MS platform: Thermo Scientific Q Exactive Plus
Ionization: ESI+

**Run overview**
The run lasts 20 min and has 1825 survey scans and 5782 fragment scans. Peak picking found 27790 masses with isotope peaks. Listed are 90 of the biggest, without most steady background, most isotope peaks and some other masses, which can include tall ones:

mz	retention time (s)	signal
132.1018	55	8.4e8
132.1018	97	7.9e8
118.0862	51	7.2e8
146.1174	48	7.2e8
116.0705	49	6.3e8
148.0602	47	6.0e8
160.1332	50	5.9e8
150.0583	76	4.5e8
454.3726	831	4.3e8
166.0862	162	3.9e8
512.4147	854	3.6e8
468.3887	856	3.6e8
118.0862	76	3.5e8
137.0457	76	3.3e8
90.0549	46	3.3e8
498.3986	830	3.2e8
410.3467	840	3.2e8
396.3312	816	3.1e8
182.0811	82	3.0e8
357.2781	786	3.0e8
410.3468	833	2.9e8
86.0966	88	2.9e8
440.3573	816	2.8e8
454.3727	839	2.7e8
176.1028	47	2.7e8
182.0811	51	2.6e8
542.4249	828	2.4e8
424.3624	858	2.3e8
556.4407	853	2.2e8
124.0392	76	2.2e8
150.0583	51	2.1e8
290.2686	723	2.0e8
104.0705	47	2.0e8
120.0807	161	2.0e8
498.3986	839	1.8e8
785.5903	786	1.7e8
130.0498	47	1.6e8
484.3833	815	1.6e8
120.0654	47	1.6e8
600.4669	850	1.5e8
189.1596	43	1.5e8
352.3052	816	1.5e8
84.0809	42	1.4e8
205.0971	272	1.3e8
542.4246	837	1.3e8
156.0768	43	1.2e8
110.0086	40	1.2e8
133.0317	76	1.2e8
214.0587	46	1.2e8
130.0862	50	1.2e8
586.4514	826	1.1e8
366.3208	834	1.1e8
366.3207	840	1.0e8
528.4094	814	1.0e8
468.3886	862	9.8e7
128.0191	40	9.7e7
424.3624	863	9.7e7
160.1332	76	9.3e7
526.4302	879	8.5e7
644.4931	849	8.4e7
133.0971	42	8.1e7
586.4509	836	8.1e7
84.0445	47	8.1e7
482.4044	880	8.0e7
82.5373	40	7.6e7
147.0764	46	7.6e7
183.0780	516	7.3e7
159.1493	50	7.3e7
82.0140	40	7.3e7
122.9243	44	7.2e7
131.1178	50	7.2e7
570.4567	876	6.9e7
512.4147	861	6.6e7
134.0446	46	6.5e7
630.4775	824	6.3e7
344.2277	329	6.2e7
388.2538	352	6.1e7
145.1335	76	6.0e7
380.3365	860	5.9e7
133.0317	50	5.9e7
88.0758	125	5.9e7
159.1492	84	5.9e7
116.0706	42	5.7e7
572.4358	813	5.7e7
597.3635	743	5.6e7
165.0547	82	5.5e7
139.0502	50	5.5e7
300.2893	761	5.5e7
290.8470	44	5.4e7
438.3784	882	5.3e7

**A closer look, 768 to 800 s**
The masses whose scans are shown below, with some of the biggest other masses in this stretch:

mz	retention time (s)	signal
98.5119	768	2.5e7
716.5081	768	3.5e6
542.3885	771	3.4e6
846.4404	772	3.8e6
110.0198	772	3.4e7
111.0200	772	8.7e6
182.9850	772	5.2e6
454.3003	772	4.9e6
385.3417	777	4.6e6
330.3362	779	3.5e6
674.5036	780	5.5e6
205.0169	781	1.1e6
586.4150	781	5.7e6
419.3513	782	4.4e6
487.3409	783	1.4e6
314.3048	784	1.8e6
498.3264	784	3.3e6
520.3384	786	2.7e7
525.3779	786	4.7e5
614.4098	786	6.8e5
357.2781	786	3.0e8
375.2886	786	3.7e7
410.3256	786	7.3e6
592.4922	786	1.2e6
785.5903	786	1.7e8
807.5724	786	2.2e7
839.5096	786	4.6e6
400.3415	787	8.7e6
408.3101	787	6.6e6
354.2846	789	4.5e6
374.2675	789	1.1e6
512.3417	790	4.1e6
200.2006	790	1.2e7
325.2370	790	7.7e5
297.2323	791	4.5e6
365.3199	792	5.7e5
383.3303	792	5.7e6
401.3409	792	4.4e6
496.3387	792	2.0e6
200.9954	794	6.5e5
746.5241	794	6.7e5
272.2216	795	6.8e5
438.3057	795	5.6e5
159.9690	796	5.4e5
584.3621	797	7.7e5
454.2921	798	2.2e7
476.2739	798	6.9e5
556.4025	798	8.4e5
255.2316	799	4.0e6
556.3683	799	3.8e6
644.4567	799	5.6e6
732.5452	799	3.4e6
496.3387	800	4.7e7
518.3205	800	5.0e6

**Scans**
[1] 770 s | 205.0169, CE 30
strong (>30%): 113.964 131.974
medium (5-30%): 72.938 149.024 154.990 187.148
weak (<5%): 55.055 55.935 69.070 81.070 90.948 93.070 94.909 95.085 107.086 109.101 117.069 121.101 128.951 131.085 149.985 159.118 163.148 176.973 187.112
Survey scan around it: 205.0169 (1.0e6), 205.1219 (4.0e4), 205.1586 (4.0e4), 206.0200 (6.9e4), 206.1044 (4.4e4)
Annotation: Likely inorganic or metal-containing ion. (p = 0.80)

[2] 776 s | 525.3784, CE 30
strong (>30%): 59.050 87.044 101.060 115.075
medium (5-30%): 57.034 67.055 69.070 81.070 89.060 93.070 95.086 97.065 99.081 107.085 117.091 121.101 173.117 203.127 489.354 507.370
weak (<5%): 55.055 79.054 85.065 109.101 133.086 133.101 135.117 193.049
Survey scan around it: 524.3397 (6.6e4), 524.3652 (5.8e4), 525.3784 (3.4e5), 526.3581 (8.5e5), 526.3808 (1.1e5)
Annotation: Best ion formula, uncertain: C30H53O7+. (p = 0.80)

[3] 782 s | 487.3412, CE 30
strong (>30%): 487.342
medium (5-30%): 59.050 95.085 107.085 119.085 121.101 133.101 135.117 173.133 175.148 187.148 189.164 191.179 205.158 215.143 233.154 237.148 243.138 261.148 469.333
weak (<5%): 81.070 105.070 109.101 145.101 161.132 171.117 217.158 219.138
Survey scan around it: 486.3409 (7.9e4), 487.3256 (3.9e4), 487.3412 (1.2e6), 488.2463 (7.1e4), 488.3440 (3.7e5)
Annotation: C30H47O5+; most likely C30H46O5 as [M+H]+. No structure assigned. (p = 0.97) Class: Prenol lipids.

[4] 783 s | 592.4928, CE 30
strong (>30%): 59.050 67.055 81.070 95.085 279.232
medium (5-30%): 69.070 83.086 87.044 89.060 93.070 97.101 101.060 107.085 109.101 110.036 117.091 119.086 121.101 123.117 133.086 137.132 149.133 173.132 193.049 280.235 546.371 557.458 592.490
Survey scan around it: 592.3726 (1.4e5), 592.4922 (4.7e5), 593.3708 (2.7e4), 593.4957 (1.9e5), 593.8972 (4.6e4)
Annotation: C36H66NO5+; most likely C36H62O5 as [M+NH4]+. No structure assigned. (p = 0.84)

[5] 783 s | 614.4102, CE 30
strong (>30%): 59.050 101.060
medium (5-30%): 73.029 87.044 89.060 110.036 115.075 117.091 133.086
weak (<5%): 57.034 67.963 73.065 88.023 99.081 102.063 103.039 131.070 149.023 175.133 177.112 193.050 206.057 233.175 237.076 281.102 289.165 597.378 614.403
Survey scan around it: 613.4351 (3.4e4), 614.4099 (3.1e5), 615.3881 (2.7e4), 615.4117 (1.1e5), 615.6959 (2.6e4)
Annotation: Low-mass fragments fit 117.091 C6H13O2+, 101.060 C5H9O2+, 89.060 C4H9O2+, 87.044 C4H7O2+, 59.050 C3H7O+. Ranked ion formulas (unconfirmed): C29H60NO12+, score 0.50.

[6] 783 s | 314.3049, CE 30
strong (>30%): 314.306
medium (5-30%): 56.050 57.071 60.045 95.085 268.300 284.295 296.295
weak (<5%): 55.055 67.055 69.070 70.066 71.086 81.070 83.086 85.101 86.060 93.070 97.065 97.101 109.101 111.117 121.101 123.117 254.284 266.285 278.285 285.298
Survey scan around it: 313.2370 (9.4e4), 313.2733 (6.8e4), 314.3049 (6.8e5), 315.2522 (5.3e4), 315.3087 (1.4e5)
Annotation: Composition C19H40NO2+; not identified further. (p = 1.00).
Structure candidates for C19H39NO2 [M+H]+, most likely first:
2-amino-1-hydroxynonadecan-3-one, CCCCCCCCCCCCCCCCC(=O)C(N)CO, p=0.10
none of these, p=0.90

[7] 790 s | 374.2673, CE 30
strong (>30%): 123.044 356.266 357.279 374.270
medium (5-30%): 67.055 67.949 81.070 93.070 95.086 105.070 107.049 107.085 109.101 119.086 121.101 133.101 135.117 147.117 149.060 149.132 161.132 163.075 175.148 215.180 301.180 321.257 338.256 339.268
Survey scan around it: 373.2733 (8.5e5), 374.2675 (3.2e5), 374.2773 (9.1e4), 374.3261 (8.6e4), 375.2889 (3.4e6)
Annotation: Low-mass fragments fit 147.117 C11H15+, 135.117 C10H15+, 123.044 C7H7O2+, 95.086 C7H11+, 81.070 C6H9+.

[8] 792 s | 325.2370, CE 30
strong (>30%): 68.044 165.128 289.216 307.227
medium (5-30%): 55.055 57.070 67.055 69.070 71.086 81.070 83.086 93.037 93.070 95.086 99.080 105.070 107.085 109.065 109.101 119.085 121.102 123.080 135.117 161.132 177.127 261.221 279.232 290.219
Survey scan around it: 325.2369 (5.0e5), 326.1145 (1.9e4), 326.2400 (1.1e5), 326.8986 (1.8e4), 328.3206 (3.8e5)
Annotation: Fragments: 307.227 C19H31O3+, 289.216 C19H29O2+. C19H33O4+; most likely C19H32O4 as [M+H]+. No structure assigned. (p = 0.92)

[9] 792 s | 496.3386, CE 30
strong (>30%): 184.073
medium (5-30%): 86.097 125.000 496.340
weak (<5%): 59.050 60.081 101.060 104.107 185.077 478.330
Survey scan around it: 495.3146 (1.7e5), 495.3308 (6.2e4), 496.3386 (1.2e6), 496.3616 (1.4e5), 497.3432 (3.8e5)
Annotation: Assigned ions: 184.073 C5H15NO4P+, 125.000 C2H6O4P+, 86.097 C5H12N+. Composition C24H51NO7P+; not identified further. (p = 1.00) Class: Glycerophospholipids.

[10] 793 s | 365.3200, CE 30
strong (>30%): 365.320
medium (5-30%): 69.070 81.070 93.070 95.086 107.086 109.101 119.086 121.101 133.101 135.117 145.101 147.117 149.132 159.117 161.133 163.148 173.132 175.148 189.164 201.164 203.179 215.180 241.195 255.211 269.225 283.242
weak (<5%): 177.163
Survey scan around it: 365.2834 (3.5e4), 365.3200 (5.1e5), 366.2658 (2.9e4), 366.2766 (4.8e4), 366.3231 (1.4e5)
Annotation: Composition C27H41+; not identified further. (p = 0.99) Class: Steroids and steroid derivatives.

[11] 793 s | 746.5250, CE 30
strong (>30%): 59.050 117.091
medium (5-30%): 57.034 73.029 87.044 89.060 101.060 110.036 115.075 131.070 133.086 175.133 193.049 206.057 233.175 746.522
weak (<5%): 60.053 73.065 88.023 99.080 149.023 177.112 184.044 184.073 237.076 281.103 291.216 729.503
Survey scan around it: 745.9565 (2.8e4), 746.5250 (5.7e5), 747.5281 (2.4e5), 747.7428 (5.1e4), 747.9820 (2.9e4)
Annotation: Best ion formula, uncertain: C36H76NO14+. This spectrum alone may not be enough to confirm it. (p = 0.67).
Structure candidates for C36H72O14 [M+NH4]+, most likely first:
CCCCCCCCCCCC(=O)OCCOCCOCCOCCOCCOCCOCCOCCOCCOCCOCCOCCO, p=0.27
none of these, p=0.73

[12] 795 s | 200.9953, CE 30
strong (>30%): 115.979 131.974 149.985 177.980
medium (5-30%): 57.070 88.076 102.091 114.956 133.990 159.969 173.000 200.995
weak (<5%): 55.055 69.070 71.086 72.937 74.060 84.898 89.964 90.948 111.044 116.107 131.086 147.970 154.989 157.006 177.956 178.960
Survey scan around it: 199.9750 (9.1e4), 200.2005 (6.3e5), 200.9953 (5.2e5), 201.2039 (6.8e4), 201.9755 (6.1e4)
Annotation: Likely inorganic or metal-containing ion. (p = 0.80)

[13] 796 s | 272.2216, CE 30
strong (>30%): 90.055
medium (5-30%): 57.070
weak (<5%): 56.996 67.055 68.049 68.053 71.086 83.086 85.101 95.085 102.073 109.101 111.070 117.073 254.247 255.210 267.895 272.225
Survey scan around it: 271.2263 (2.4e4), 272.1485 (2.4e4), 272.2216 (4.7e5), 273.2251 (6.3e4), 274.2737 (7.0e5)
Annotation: Likely 2-(dodecanoylamino)propanoic acid, CCCCCCCCCCCC(=O)NC(C)C(=O)O or a close isomer (C15H29NO3, [M+H]+). (p = 0.80). Class: Carboxylic acids and derivatives.
Structure candidates for C15H29NO3 [M+H]+, most likely first:
2-(dodecanoylamino)propanoic acid, CCCCCCCCCCCC(=O)NC(C)C(=O)O, p=0.29
N-Dodecanoyl-N-methylglycine, CCCCCCCCCCCC(=O)N(C)CC(=O)O, p=0.17
none of these, p=0.54

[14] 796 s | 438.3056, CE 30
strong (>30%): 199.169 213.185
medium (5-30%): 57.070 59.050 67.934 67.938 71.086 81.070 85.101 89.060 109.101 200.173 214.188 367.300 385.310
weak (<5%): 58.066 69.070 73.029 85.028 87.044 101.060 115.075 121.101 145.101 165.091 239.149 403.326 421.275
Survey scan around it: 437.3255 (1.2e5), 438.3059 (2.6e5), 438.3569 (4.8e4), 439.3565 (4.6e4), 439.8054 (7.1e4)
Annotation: Best ion formula, uncertain: C21H44NO8+. (p = 0.69)

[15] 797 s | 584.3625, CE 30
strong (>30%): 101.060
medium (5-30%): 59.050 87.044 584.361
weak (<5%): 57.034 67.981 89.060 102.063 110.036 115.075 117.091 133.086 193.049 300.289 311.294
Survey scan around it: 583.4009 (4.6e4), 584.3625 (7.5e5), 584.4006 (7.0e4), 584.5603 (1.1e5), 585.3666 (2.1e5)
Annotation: Low-mass fragments fit 101.060 C5H9O2+, 87.044 C4H7O2+, 59.050 C3H7O+. Ranked ion formulas (unconfirmed): C27H54NO12+, score 0.49; C31H54NO7S+, score 0.48.

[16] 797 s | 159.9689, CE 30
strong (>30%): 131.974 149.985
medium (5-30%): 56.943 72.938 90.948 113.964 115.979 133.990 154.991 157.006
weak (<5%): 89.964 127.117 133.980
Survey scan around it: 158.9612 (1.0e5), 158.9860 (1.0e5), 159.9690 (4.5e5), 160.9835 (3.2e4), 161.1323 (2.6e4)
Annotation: Likely inorganic or metal-containing ion. (p = 0.80)

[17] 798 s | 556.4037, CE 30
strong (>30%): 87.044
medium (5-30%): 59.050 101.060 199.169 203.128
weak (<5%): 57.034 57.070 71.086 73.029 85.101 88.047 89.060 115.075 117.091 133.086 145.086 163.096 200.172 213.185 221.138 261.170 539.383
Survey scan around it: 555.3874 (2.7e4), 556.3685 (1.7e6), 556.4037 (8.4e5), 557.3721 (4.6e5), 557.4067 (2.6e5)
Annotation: Low-mass fragments fit 101.060 C5H9O2+, 87.044 C4H7O2+, 59.050 C3H7O+. Ranked ion formulas (unconfirmed): C27H58NO10+, score 0.66. Top candidate: [M+NH4]+ of C27H54O10. The spectrum may be mixed.

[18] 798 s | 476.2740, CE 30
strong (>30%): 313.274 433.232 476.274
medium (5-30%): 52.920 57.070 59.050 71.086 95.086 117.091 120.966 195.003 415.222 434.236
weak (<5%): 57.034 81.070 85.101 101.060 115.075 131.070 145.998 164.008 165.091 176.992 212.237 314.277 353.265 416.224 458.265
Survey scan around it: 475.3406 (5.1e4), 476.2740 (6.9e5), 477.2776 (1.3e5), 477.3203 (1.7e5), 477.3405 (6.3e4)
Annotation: C21H44NO7P, seen as [M+Na]+: LPE 16:0. The spectrum gives chain length, not branching or attachment site. Class: lysophosphatidylethanolamine.

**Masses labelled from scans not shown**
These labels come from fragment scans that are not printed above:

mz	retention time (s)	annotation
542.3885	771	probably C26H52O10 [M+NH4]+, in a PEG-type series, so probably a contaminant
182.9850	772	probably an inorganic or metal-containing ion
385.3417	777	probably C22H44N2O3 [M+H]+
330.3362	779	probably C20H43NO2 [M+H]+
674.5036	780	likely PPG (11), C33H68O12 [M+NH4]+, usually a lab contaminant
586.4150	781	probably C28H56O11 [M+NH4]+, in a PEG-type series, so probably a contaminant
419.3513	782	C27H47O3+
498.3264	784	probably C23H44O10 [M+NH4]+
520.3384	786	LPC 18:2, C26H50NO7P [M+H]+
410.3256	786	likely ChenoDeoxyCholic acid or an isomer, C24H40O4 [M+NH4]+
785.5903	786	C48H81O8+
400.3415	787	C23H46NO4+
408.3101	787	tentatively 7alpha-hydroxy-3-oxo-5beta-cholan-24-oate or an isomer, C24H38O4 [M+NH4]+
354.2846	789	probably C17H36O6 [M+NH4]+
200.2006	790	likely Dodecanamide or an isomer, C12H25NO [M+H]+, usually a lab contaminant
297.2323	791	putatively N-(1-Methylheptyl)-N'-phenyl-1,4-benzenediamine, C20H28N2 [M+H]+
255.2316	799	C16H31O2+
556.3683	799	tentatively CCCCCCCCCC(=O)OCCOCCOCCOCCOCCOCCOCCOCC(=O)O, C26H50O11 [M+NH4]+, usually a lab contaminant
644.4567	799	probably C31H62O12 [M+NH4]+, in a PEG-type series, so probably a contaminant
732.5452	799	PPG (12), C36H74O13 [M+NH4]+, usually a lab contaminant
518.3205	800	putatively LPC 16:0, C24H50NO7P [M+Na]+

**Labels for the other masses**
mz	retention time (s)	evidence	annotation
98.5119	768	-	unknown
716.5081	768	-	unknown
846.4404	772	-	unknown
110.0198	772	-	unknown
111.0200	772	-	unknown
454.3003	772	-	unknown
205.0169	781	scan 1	probably an inorganic or metal-containing ion
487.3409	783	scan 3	probably C30H46O5 [M+H]+
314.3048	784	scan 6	C19H40NO2+
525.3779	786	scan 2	tentatively C30H53O7+
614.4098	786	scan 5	unknown
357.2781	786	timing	probably [M+H-2H2O]+ of the molecule that gives 410.3256 (likely ChenoDeoxyCholic acid or an isomer)
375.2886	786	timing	probably [M+H-H2O]+ of the molecule that gives 410.3256 (likely ChenoDeoxyCholic acid or an isomer)
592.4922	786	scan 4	probably C36H62O5 [M+NH4]+
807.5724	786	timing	probably [2M+Na]+ of the molecule that gives 410.3256 (likely ChenoDeoxyCholic acid or an isomer)
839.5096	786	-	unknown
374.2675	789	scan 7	unknown
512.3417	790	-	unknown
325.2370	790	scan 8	probably C19H32O4 [M+H]+
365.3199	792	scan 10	C27H41+
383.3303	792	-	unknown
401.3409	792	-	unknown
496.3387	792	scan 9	C24H51NO7P+
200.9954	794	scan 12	probably an inorganic or metal-containing ion
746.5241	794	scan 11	tentatively C36H76NO14+
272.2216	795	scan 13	likely 2-(dodecanoylamino)propanoic acid or an isomer, C15H29NO3 [M+H]+
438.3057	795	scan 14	tentatively C21H44NO8+
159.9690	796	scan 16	probably an inorganic or metal-containing ion
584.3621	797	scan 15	unknown
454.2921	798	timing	probably [M+H]+ of the molecule that gives 476.2739 (putatively LPE 16:0)
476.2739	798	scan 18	putatively LPE 16:0, C21H44NO7P [M+Na]+
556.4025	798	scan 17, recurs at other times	unknown (perhaps background, or a peak's tail)
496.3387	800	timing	probably [M+H]+ of the molecule that gives 518.3205 (putatively LPC 16:0)

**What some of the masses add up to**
- At 786 s, 4 masses probably come from one molecule, likely ChenoDeoxyCholic acid or an isomer (C24H40O4): 410.3256 [M+NH4]+, 375.2886 [M+H-H2O]+, 357.2781 [M+H-2H2O]+ and 807.5724 [2M+Na]+.
- At 798 s, 2 masses probably come from one molecule, putatively LPE 16:0 (C21H44NO7P): 476.2739 [M+Na]+ and 454.2921 [M+H]+.
- At 800 s, 2 masses probably come from one molecule, putatively LPC 16:0 (C24H50NO7P): 518.3205 [M+Na]+ and 496.3387 [M+H]+.